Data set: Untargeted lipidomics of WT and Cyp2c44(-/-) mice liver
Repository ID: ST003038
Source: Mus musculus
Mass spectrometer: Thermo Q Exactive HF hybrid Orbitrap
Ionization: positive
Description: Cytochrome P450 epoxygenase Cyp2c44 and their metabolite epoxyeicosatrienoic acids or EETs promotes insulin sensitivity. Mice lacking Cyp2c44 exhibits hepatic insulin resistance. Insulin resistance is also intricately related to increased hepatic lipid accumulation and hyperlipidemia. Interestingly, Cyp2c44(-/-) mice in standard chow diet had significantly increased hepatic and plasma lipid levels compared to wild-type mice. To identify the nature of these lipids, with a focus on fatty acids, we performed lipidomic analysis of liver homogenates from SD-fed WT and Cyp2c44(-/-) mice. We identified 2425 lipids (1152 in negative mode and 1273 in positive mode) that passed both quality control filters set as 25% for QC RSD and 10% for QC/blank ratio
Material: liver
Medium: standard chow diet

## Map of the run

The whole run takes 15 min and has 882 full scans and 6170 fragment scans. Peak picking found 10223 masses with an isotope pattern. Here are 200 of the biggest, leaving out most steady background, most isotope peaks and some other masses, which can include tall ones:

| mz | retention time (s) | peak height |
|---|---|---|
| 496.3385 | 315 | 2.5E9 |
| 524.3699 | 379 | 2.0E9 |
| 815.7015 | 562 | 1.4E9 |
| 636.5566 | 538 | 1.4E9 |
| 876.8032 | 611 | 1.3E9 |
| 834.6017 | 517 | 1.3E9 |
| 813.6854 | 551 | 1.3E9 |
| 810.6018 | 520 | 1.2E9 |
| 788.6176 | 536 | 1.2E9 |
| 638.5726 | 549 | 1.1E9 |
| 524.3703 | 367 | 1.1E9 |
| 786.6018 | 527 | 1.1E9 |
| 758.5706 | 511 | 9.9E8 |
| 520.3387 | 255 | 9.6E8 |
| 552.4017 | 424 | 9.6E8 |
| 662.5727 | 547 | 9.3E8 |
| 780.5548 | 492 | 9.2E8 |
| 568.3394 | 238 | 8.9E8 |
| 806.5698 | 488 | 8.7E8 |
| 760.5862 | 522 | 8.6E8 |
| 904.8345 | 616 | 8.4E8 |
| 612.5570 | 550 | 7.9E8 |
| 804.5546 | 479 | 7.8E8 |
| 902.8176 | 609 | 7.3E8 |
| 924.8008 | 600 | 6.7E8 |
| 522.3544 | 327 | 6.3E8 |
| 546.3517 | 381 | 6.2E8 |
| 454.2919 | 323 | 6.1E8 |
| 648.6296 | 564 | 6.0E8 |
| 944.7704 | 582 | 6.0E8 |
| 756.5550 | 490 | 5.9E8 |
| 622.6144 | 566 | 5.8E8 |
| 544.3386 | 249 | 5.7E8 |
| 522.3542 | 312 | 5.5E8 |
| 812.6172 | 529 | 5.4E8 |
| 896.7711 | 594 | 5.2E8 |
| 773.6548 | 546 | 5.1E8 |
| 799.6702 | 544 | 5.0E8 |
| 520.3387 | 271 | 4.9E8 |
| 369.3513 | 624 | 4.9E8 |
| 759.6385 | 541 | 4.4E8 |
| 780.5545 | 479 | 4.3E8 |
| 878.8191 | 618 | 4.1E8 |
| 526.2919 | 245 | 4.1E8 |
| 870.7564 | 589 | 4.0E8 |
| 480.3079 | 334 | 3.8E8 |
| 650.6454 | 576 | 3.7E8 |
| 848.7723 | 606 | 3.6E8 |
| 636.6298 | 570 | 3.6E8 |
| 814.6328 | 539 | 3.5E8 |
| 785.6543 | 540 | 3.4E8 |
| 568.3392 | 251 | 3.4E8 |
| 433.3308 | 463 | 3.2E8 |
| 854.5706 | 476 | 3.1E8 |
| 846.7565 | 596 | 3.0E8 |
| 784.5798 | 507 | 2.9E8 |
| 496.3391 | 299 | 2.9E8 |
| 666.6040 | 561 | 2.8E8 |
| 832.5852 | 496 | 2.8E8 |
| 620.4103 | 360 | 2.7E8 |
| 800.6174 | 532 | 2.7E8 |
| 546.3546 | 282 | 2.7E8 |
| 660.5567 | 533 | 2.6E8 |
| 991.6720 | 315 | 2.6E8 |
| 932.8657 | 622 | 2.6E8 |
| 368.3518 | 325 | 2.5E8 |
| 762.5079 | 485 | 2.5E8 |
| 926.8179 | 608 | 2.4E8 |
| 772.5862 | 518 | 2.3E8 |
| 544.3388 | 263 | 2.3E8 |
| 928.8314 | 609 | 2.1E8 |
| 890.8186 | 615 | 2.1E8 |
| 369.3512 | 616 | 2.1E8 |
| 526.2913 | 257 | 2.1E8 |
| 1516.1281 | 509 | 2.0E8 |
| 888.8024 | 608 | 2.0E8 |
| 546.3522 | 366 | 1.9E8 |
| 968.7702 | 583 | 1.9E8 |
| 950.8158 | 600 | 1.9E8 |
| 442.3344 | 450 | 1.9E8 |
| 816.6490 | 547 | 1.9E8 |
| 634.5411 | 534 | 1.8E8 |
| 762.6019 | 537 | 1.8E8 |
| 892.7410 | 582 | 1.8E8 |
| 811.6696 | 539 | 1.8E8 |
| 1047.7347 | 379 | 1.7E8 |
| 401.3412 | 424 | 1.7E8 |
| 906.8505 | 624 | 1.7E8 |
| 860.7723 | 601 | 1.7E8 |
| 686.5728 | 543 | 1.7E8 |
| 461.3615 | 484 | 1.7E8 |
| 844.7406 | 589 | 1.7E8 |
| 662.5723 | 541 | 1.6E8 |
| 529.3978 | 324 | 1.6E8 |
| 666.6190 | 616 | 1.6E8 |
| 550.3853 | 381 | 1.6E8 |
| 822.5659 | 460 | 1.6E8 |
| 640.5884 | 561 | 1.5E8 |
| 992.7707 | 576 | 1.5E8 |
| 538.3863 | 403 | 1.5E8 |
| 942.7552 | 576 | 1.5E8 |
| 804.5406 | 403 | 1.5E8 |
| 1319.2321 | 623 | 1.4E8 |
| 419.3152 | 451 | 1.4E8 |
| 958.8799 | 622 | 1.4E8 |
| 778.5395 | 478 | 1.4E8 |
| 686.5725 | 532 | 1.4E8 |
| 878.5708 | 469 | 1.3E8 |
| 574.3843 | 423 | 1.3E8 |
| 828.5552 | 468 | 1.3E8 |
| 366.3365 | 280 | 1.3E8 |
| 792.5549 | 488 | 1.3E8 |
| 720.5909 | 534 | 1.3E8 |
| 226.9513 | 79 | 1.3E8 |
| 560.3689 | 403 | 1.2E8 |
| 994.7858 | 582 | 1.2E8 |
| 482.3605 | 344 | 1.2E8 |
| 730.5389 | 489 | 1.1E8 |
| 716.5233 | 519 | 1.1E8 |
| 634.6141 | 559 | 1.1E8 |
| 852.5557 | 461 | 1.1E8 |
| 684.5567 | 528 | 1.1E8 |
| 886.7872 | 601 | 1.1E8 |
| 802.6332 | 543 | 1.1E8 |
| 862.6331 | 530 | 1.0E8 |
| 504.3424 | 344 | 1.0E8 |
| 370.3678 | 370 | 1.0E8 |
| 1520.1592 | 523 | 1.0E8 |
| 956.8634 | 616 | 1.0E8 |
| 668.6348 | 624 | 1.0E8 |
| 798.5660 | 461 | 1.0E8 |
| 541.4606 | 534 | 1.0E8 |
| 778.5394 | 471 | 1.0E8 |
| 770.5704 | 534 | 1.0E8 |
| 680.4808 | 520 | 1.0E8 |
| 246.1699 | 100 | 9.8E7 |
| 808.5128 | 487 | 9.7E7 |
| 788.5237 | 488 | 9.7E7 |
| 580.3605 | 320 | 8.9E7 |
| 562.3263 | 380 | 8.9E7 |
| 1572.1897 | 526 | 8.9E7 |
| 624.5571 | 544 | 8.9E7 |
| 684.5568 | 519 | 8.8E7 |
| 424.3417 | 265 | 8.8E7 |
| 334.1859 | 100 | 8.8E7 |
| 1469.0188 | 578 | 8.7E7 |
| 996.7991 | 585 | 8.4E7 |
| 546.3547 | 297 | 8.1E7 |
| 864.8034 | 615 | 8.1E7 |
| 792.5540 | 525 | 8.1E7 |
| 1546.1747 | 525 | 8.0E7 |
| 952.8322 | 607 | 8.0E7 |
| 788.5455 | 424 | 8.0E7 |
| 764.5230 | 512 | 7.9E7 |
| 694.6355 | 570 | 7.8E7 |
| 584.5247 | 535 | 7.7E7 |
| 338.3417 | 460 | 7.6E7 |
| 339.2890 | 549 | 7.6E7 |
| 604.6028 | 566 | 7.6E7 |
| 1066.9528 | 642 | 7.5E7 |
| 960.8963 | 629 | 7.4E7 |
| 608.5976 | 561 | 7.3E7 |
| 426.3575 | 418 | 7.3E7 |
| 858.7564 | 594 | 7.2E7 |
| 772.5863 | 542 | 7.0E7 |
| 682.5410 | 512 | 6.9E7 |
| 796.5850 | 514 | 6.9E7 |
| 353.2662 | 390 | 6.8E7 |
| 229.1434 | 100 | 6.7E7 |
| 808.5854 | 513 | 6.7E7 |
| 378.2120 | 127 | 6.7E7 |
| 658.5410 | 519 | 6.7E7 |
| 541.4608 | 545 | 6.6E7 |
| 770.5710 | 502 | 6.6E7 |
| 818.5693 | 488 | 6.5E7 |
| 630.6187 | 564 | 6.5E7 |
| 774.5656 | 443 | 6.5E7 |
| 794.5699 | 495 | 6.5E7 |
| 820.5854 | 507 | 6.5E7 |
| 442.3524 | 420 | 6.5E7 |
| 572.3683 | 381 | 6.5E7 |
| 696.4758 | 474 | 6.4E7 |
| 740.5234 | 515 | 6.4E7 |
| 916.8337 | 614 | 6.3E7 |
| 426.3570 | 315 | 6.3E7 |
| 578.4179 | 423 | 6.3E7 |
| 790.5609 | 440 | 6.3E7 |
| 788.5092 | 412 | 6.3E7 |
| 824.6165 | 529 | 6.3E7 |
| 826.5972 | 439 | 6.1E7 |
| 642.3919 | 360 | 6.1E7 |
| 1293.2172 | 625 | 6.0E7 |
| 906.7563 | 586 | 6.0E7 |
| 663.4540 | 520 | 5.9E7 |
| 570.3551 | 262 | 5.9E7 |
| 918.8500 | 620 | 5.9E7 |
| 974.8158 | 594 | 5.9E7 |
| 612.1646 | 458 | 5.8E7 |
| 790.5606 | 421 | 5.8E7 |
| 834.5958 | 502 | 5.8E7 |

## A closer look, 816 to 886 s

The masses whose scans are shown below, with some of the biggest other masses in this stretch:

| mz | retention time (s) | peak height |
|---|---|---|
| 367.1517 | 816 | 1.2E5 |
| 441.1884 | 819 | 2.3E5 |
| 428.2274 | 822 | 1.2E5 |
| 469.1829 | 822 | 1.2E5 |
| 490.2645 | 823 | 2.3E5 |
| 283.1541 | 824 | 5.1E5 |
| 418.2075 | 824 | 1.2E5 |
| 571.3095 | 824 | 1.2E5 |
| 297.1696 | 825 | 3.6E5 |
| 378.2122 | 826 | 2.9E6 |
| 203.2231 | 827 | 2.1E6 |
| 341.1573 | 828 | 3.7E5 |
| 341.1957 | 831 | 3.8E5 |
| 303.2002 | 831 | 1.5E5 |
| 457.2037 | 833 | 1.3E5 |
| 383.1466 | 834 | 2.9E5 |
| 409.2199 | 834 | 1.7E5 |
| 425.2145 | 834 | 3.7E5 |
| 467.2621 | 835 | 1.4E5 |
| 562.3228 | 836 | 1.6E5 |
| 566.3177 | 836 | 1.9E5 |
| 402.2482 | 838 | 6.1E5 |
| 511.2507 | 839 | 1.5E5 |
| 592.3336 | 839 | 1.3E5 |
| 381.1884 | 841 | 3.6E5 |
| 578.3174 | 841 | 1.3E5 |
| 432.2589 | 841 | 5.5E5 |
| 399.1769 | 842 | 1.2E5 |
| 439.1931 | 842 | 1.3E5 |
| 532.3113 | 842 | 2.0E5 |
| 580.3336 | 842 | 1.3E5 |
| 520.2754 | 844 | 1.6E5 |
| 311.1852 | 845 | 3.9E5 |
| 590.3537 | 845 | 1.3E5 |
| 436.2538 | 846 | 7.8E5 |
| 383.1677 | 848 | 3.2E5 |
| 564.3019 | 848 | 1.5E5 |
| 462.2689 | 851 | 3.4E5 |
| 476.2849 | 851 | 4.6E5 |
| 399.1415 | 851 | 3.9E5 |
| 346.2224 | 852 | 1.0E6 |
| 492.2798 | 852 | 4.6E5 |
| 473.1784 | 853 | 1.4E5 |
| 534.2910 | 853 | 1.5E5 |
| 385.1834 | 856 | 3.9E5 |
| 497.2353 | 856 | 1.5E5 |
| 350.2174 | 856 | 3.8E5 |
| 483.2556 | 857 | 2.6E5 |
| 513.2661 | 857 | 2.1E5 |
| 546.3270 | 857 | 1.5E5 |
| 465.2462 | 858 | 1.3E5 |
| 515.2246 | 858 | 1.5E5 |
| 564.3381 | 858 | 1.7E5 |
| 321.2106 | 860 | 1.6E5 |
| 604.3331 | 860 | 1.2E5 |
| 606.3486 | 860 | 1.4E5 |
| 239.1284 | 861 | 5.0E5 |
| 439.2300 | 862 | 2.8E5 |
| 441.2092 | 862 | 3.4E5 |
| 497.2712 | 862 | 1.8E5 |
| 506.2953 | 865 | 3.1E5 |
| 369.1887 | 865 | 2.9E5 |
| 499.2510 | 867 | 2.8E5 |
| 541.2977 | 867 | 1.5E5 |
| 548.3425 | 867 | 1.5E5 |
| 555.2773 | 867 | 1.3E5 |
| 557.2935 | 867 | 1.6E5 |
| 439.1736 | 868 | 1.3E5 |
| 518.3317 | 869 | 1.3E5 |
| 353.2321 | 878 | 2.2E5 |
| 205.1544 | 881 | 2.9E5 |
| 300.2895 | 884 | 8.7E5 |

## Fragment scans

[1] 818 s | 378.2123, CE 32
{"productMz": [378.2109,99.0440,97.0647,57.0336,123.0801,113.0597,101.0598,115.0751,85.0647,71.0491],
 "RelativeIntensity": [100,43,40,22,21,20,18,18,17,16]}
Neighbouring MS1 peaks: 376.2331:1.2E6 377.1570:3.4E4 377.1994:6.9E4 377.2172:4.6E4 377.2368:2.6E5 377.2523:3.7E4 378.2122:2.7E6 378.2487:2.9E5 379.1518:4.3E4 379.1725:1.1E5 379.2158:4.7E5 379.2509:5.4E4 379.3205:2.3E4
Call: Ion C17H32NO8+, likely [M+NH4]+ of C17H28O8; structure open. This scan alone may not settle the call.
Annotated peaks:
m/z 57.0336 C3H5O+
m/z 71.0491 C4H7O+
m/z 85.0647 C5H9O+
m/z 97.0647 C6H9O+
m/z 99.0440 C5H7O2+
m/z 101.0598 C5H9O2+
m/z 113.0597 C6H9O2+
m/z 115.0751 C6H11O2+
m/z 378.2109 C17H32NO8+ precursor
Chance of each structure for C17H28O8 [M+NH4]+:
C(OCC(COCC1CO1)(COCC1CO1)COCC1CO1)C1CO1 0.16
something else 0.84

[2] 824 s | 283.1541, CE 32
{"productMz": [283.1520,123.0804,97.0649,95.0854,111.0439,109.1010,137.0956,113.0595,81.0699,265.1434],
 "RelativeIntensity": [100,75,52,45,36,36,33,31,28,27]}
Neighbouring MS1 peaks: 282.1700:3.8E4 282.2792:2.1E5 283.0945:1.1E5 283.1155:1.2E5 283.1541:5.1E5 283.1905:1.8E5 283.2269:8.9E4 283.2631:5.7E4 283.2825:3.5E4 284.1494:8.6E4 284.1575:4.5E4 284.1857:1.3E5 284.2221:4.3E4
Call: Ion C15H23O5+, likely [M+H]+ of C15H22O5; structure open. The spectrum may be mixed.
Annotated peaks:
m/z 81.0699 C6H9+
m/z 95.0854 C7H11+ (loss of C8H12O5)
m/z 97.0649 C6H9O+ (loss of C9H14O4)
m/z 109.1010 C8H13+ (loss of C7H10O5)
m/z 111.0439 C6H7O2+ (loss of C9H16O3)
m/z 113.0595 C6H9O2+ (loss of C9H14O3)
m/z 137.0956 C9H13O+ (loss of C6H10O4)
m/z 265.1434 C15H21O4+ (loss of H2O)
m/z 283.1520 C15H23O5+ precursor
Chance of each structure for C15H22O5 [M+H]+:
artemisinin, CC1CCC2C(C)C(=O)OC3OC4(C)CCC1C32OO4 0.29
CC(C=CC1(O)C2(C)COC1(C)CC(O)C2)=CC(=O)O 0.09
CC1CCC23OOC(C)(O2)C2OC3(C1)C(C)C(=O)C2C 0.05
something else 0.57

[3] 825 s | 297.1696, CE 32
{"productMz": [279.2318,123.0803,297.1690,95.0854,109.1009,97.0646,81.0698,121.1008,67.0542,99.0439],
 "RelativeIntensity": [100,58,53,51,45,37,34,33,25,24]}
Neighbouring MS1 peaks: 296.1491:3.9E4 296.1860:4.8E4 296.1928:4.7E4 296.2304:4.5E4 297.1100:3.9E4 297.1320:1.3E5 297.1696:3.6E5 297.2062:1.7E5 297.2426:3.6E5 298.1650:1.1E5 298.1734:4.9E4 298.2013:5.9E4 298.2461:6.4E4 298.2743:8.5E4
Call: Ion formula probably C16H25O5+. The spectrum may be mixed.
Annotated peaks:
m/z 67.0542 C5H7+
m/z 81.0698 C6H9+
m/z 95.0854 C7H11+
m/z 97.0646 C6H9O+
m/z 99.0439 C5H7O2+ (loss of C11H18O3)
m/z 109.1009 C8H13+ (loss of C8H12O5)
m/z 297.1690 C16H25O5+ precursor

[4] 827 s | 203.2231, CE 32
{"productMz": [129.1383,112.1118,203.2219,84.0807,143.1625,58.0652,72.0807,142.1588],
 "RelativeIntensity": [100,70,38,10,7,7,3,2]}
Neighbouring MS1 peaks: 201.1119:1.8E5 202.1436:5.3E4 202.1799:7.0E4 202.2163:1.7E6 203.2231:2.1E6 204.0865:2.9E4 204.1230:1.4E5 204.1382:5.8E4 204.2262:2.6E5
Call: Ion C10H27N4+, likely [M+H]+ of C10H26N4; structure open.
Annotated peaks:
m/z 58.0652 C3H8N+ (loss of C7H19N3)
m/z 84.0807 C5H10N+
m/z 129.1383 C7H17N2+ (loss of C3H10N2)
m/z 203.2219 C10H27N4+ precursor

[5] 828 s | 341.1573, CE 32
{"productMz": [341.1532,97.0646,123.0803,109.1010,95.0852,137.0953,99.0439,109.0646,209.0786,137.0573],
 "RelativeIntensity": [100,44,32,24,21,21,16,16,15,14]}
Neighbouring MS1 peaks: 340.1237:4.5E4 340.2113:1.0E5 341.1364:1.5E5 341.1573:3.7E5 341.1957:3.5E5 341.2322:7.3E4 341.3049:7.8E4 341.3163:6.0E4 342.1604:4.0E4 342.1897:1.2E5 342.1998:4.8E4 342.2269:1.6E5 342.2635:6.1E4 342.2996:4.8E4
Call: By mass alone: 109.1010 C8H13+, 95.0852 C7H11+. Tentative formulas, best first: C15H26NaO7+ 0.19. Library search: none. The spectrum may be mixed.

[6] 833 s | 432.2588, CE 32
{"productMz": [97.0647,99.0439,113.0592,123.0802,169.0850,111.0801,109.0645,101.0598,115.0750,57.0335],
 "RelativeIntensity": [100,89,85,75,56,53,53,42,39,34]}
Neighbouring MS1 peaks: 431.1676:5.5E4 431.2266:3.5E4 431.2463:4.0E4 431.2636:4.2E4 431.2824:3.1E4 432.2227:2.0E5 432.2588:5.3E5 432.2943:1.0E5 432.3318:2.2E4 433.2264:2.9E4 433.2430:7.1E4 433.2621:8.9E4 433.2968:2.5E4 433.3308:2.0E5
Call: Tentative formulas, best first: C21H38NO8+ 0.57. Assuming C21H38NO8+: fragment formulas: 169.0850 C9H13O3+, 115.0750 C6H11O2+, 113.0592 C6H9O2+, 111.0801 C7H11O+, 109.0645 C7H9O+, 101.0598 C5H9O2+, 99.0439 C5H7O2+, 97.0647 C6H9O+, 57.0335 C3H5O+. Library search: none.

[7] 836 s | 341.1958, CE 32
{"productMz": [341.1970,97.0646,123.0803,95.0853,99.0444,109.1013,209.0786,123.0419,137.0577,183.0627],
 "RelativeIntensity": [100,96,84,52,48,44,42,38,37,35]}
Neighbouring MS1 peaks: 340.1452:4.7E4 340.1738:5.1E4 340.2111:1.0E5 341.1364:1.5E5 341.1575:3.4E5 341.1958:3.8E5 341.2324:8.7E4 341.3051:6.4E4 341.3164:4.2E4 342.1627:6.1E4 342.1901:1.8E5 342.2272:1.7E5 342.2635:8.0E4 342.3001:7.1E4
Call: Ion formula probably C18H29O6+. This scan alone may not settle the call. The spectrum may be mixed.
Annotated peaks:
m/z 95.0853 C7H11+
m/z 97.0646 C6H9O+
m/z 99.0444 C5H7O2+
m/z 109.1013 C8H13+
m/z 341.1970 C18H29O6+ precursor

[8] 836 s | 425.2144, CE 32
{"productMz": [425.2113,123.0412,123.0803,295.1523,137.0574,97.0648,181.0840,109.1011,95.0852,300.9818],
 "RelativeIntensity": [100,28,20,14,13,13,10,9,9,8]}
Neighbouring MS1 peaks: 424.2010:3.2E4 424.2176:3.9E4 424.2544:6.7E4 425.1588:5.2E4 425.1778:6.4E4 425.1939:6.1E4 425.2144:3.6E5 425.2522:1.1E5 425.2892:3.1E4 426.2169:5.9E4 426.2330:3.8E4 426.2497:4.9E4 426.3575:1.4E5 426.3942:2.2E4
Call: Ion C20H34NaO8+, likely [M+Na]+ of C20H34O8; structure open.
Annotated peaks:
m/z 95.0852 C7H11+
m/z 97.0648 C6H9O+
m/z 109.1011 C8H13+
m/z 123.0412 C5H8NaO2+
m/z 137.0574 C6H10NaO2+
m/z 181.0840 C8H14NaO3+
m/z 425.2113 C20H34NaO8+ precursor

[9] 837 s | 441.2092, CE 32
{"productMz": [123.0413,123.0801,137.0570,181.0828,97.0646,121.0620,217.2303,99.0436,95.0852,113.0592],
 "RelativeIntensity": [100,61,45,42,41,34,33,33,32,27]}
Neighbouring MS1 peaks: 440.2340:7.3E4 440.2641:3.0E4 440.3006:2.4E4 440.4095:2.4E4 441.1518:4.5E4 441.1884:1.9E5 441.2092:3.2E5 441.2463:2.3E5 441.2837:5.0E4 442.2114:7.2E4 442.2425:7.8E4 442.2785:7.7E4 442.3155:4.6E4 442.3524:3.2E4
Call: Ion formula probably C20H34NaO9+. The spectrum may be mixed.
Annotated peaks:
m/z 95.0852 C7H11+
m/z 97.0646 C6H9O+
m/z 99.0436 C5H7O2+
m/z 113.0592 C6H9O2+
m/z 121.0620 C6H10NaO+
m/z 123.0413 C5H8NaO2+
m/z 137.0570 C6H10NaO2+
m/z 181.0828 C8H14NaO3+

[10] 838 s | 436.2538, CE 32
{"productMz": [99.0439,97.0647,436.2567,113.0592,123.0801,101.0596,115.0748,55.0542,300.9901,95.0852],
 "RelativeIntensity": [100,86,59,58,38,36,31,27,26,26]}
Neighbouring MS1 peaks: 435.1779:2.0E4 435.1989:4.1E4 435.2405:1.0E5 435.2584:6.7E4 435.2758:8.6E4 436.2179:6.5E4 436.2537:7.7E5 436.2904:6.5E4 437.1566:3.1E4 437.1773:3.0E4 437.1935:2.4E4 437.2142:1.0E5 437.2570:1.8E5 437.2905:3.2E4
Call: Ion C20H38NO9+, likely [M+NH4]+ of C20H34O9; structure open.
Annotated peaks:
m/z 55.0542 C4H7+
m/z 95.0852 C7H11+
m/z 97.0647 C6H9O+
m/z 99.0439 C5H7O2+
m/z 101.0596 C5H9O2+
m/z 113.0592 C6H9O2+
m/z 115.0748 C6H11O2+
m/z 436.2567 C20H38NO9+ precursor

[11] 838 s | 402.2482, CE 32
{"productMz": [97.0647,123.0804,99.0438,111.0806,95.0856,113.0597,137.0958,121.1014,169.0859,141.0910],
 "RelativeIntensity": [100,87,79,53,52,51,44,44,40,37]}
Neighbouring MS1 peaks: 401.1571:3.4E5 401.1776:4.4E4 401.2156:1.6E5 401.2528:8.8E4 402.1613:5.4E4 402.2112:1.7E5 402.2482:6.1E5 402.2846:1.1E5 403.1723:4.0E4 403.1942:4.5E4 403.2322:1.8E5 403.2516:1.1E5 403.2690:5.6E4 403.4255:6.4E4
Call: Ion formula probably C20H36NO7+.
Annotated peaks:
m/z 95.0856 C7H11+
m/z 97.0647 C6H9O+
m/z 99.0438 C5H7O2+
m/z 111.0806 C7H11O+
m/z 113.0597 C6H9O2+
m/z 137.0958 C9H13O+
m/z 141.0910 C8H13O2+
m/z 169.0859 C9H13O3+

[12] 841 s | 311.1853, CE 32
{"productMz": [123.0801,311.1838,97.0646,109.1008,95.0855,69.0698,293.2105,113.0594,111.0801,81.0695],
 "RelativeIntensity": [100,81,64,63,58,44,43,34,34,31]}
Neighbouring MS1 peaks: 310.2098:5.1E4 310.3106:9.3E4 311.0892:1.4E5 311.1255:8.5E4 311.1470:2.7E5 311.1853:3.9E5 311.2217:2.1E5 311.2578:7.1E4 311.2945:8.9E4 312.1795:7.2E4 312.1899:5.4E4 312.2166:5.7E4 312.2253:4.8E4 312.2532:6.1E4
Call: Ion formula probably C17H27O5+. The spectrum may be mixed.
Annotated peaks:
m/z 69.0698 C5H9+
m/z 81.0695 C6H9+
m/z 95.0855 C7H11+
m/z 97.0646 C6H9O+
m/z 109.1008 C8H13+
m/z 111.0801 C7H11O+
m/z 113.0594 C6H9O2+ (loss of C11H18O3)
m/z 311.1838 C17H27O5+ precursor
Chance of each structure for C17H26O5 [M+H]+:
Botrydial, CC(=O)OC1CC(C)C(C=O)C2(O)C1C(C)(C)CC2(C)C=O 0.10
something else 0.90

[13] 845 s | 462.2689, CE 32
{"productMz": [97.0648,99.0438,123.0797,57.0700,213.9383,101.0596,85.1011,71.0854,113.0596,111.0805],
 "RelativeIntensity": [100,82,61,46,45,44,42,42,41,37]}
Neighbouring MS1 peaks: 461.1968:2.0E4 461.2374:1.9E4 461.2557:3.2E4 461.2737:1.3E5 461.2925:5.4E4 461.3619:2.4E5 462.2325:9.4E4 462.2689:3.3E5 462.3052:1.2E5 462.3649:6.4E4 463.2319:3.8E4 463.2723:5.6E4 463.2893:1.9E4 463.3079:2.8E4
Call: By mass alone: 85.1011 C6H13+, 71.0854 C5H11+, 57.0700 C4H9+. Tentative formulas, best first: C22H40NO9+ 0.40. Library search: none.

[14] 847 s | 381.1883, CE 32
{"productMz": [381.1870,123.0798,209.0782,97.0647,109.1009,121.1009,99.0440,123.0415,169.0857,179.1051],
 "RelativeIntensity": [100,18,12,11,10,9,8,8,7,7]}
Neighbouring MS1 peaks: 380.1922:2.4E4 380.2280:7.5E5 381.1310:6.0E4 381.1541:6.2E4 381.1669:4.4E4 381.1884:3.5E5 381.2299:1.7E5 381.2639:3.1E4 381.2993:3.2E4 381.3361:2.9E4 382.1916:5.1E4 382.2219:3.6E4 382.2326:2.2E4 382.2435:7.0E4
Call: Ion C18H30NaO7+, likely [M+Na]+ of C18H30O7; structure open. This scan alone may not settle the call. The spectrum may be mixed.
Annotated peaks:
m/z 97.0647 C6H9O+
m/z 99.0440 C5H7O2+
m/z 109.1009 C8H13+
m/z 123.0415 C5H8NaO2+
m/z 169.0857 C9H13O3+
m/z 209.0782 C9H14NaO4+ (loss of C9H16O3)
m/z 381.1870 C18H30NaO7+ precursor

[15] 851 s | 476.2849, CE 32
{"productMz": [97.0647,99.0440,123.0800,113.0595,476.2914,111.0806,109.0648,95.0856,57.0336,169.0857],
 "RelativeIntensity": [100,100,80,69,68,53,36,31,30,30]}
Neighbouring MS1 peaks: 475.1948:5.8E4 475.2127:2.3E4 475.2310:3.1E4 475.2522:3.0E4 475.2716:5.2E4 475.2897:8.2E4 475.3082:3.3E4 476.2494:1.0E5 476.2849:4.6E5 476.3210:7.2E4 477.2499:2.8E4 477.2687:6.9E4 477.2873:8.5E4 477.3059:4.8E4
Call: Tentative formulas, best first: C23H42NO9+ 0.54. Assuming C23H42NO9+: assigned product ions: 169.0857 C9H13O3+, 113.0595 C6H9O2+, 111.0806 C7H11O+, 109.0648 C7H9O+, 99.0440 C5H7O2+, 97.0647 C6H9O+, 95.0856 C7H11+, 57.0336 C3H5O+. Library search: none.

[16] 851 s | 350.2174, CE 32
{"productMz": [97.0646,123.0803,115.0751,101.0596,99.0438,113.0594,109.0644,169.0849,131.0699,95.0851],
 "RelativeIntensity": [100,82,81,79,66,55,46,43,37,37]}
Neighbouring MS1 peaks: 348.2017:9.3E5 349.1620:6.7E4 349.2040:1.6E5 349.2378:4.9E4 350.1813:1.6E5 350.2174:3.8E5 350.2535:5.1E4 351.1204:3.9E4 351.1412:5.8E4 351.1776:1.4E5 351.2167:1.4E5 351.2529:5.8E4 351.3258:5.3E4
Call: Ion C16H32NO7+, likely [M+NH4]+ of C16H28O7; structure open.
Annotated peaks:
m/z 95.0851 C7H11+
m/z 97.0646 C6H9O+
m/z 99.0438 C5H7O2+
m/z 101.0596 C5H9O2+
m/z 109.0644 C7H9O+
m/z 113.0594 C6H9O2+
m/z 115.0751 C6H11O2+
m/z 131.0699 C6H11O3+
m/z 169.0849 C9H13O3+

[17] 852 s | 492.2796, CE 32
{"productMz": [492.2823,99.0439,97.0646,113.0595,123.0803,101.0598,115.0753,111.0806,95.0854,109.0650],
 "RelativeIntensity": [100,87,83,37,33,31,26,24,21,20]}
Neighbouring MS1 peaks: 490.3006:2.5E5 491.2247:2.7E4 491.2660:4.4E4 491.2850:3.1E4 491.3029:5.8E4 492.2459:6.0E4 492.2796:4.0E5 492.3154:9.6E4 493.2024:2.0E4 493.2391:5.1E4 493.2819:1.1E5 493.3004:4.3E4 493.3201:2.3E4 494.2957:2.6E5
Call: By mass alone: 109.0650 C7H9O+, 95.0854 C7H11+. Tentative formulas, best first: C23H42NO10+ 0.43; C27H42NO5S+ 0.26. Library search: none.

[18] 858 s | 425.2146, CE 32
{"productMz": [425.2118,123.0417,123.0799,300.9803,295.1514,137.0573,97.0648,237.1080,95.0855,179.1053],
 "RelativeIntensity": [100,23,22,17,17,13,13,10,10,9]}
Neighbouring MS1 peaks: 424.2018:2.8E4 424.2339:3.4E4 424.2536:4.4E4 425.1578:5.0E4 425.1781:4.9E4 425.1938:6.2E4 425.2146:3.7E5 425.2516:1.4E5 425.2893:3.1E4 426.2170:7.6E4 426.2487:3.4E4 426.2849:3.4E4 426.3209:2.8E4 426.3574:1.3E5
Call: Ion C20H34NaO8+, likely [M+Na]+ of C20H34O8; structure open.
Annotated peaks:
m/z 95.0855 C7H11+
m/z 97.0648 C6H9O+
m/z 123.0417 C5H8NaO2+
m/z 137.0573 C6H10NaO2+
m/z 179.1053 C11H15O2+
m/z 237.1080 C11H18NaO4+ (loss of C9H16O4)
m/z 295.1514 C14H24NaO5+ (loss of C6H10O3)
m/z 425.2118 C20H34NaO8+ precursor

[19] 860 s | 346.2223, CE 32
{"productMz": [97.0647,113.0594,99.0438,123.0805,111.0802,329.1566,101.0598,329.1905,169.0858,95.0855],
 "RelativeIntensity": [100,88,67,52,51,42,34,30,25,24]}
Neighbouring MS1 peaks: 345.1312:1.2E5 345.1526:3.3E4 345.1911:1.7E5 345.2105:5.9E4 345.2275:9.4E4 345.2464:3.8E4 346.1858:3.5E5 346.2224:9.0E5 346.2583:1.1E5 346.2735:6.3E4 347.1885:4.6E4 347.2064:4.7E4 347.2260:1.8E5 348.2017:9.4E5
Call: Ion C17H32NO6+, likely [M+NH4]+ of C17H28O6; structure open.
Annotated peaks:
m/z 95.0855 C7H11+
m/z 97.0647 C6H9O+
m/z 99.0438 C5H7O2+
m/z 101.0598 C5H9O2+
m/z 111.0802 C7H11O+
m/z 113.0594 C6H9O2+
m/z 169.0858 C9H13O3+ (loss of C8H19NO3)

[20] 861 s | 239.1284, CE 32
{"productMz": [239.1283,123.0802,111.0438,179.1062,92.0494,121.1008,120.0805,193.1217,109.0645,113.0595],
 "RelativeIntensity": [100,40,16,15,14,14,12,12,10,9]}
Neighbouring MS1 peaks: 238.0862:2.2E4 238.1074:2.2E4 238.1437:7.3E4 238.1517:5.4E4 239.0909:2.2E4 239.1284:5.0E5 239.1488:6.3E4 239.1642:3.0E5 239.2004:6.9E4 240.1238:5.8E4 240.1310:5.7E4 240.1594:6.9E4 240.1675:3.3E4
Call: Losses from the precursor: C2H4O2 to 179.1062. Tentative formulas, best first: C13H19O4+ 0.94. The first would be C13H18O4 as [M+H]+. Assuming C13H19O4+: fragments: 193.1217 C12H17O2+, 179.1062 C11H15O2+, 113.0595 C6H9O2+, 111.0438 C6H7O2+, 109.0645 C7H9O+. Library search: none. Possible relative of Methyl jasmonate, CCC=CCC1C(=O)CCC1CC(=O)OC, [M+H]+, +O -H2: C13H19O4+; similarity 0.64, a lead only. The spectrum may be mixed.

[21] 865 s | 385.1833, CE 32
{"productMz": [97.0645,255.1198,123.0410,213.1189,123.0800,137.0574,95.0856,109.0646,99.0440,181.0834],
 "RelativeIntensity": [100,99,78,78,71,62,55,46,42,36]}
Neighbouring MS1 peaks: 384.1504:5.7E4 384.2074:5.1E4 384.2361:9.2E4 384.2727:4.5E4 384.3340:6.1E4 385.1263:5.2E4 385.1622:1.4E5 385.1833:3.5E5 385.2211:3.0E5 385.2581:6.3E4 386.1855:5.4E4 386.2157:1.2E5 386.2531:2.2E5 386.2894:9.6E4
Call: By mass alone: 95.0856 C7H11+. Tentative formulas, best first: C17H30NaO8+ 0.16. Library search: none. The spectrum may be mixed.

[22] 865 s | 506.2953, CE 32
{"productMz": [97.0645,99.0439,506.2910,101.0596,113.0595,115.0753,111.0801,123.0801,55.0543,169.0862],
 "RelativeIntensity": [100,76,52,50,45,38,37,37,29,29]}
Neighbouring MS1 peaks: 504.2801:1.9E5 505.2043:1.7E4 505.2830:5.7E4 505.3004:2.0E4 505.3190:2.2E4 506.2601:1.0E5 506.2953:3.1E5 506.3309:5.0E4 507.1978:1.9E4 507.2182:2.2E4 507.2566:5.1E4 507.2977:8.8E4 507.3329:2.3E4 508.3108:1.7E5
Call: Ion formula probably C24H44NO10+. The call may need more than this one scan.
Annotated peaks:
m/z 55.0543 C4H7+
m/z 97.0645 C6H9O+
m/z 99.0439 C5H7O2+
m/z 101.0596 C5H9O2+
m/z 111.0801 C7H11O+
m/z 113.0595 C6H9O2+
m/z 115.0753 C6H11O2+
m/z 169.0862 C9H13O3+
m/z 506.2910 C24H44NO10+ precursor

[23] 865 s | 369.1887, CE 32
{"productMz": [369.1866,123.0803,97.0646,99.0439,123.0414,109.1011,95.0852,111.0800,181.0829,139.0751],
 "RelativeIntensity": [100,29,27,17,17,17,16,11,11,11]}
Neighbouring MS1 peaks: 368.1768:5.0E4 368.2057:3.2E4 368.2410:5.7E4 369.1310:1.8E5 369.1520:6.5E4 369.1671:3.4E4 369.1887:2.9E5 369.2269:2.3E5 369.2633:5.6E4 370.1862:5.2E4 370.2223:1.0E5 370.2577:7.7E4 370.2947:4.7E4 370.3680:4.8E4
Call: By mass alone: 109.1011 C8H13+, 95.0852 C7H11+. Formula: undetermined. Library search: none. The spectrum may be mixed.

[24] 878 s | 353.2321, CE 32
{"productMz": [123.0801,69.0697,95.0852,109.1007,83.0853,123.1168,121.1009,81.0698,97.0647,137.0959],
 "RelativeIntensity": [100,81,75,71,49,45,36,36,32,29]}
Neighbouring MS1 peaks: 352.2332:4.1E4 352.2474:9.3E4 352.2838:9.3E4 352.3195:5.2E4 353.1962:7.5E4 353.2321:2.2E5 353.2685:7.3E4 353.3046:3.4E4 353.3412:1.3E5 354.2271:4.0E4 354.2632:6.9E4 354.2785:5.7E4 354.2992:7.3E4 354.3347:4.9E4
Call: The ion is C20H33O5+.
Annotated peaks:
m/z 69.0697 C5H9+
m/z 81.0698 C6H9+
m/z 83.0853 C6H11+
m/z 95.0852 C7H11+
m/z 97.0647 C6H9O+
m/z 109.1007 C8H13+
m/z 137.0959 C9H13O+

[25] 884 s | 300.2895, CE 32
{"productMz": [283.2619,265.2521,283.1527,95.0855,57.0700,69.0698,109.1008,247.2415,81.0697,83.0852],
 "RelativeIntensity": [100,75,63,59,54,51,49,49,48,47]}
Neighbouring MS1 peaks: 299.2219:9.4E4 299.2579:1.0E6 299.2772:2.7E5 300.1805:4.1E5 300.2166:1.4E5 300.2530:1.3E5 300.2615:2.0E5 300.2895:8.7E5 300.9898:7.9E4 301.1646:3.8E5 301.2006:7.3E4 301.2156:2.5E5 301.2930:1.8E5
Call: Ion C18H38NO2+, likely [M+NH4]+ of C18H34O2; structure open. The spectrum may be mixed.
Annotated peaks:
m/z 57.0700 C4H9+
m/z 69.0698 C5H9+
m/z 81.0697 C6H9+
m/z 83.0852 C6H11+
m/z 95.0855 C7H11+
m/z 109.1008 C8H13+
m/z 247.2415 C18H31+ (loss of 2 H2O + NH3)
m/z 265.2521 C18H33O+ (loss of H2O + NH3)
m/z 283.2619 C18H35O2+ (loss of NH3)

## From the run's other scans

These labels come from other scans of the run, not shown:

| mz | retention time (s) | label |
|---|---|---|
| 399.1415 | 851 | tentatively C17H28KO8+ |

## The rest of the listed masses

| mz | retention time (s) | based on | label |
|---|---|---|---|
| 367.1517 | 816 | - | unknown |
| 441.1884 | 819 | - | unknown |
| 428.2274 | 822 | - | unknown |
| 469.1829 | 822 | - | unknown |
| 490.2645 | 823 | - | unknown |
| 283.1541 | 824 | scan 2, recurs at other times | probably C15H22O5 [M+H]+ (the spectrum may be mixed) (perhaps background, or a peak's tail) |
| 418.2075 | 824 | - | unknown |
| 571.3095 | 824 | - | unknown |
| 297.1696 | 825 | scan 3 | tentatively C16H25O5+ (the spectrum may be mixed) |
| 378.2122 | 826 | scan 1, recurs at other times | probably C17H28O8 [M+NH4]+ (perhaps background, or a peak's tail) |
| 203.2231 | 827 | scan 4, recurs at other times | probably C10H26N4 [M+H]+ (perhaps background, or a peak's tail) |
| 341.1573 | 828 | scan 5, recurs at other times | unknown (perhaps background, or a peak's tail) |
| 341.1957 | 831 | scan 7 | tentatively C18H29O6+ (the spectrum may be mixed) |
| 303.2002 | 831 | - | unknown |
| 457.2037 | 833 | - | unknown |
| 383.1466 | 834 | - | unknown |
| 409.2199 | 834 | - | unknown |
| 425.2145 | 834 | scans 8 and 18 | probably C20H34O8 [M+Na]+ |
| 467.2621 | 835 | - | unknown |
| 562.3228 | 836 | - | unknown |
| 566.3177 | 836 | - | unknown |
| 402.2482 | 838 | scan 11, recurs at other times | tentatively C20H36NO7+ (perhaps background, or a peak's tail) |
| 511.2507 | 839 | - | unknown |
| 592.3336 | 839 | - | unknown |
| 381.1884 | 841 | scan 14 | probably C18H30O7 [M+Na]+ (the spectrum may be mixed) |
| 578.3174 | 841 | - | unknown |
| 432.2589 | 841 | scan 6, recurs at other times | unknown (perhaps background, or a peak's tail) |
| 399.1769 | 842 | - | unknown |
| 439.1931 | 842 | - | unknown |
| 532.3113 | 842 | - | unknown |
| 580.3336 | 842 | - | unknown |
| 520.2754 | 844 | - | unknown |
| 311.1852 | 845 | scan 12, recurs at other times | tentatively C17H27O5+ (the spectrum may be mixed) (perhaps background, or a peak's tail) |
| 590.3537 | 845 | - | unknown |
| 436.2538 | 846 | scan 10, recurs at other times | probably C20H34O9 [M+NH4]+ (perhaps background, or a peak's tail) |
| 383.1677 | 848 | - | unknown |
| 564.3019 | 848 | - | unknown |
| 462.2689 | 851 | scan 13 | unknown |
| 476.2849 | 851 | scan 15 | unknown |
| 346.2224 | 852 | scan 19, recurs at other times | probably C17H28O6 [M+NH4]+ (perhaps background, or a peak's tail) |
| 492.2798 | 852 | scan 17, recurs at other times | unknown (perhaps background, or a peak's tail) |
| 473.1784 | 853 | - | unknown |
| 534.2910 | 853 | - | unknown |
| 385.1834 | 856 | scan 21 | unknown |
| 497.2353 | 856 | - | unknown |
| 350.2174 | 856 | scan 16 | probably C16H28O7 [M+NH4]+ |
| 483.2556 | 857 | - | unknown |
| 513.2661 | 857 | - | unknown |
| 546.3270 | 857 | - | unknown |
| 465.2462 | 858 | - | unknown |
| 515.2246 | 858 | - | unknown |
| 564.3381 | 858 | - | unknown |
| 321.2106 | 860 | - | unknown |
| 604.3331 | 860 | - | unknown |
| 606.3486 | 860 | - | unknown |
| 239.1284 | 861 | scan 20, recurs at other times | unknown (perhaps background, or a peak's tail) |
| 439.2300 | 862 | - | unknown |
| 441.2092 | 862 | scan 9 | tentatively C20H34NaO9+ (the spectrum may be mixed) |
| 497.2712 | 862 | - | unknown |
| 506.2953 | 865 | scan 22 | tentatively C24H44NO10+ |
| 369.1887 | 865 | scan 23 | unknown |
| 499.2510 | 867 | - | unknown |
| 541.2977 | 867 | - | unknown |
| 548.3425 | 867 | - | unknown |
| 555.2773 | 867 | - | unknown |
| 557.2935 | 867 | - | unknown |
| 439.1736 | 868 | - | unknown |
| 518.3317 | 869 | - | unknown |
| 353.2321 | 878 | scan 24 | C20H33O5+ |
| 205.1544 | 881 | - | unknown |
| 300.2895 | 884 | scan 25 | probably C18H34O2 [M+NH4]+ (the spectrum may be mixed) |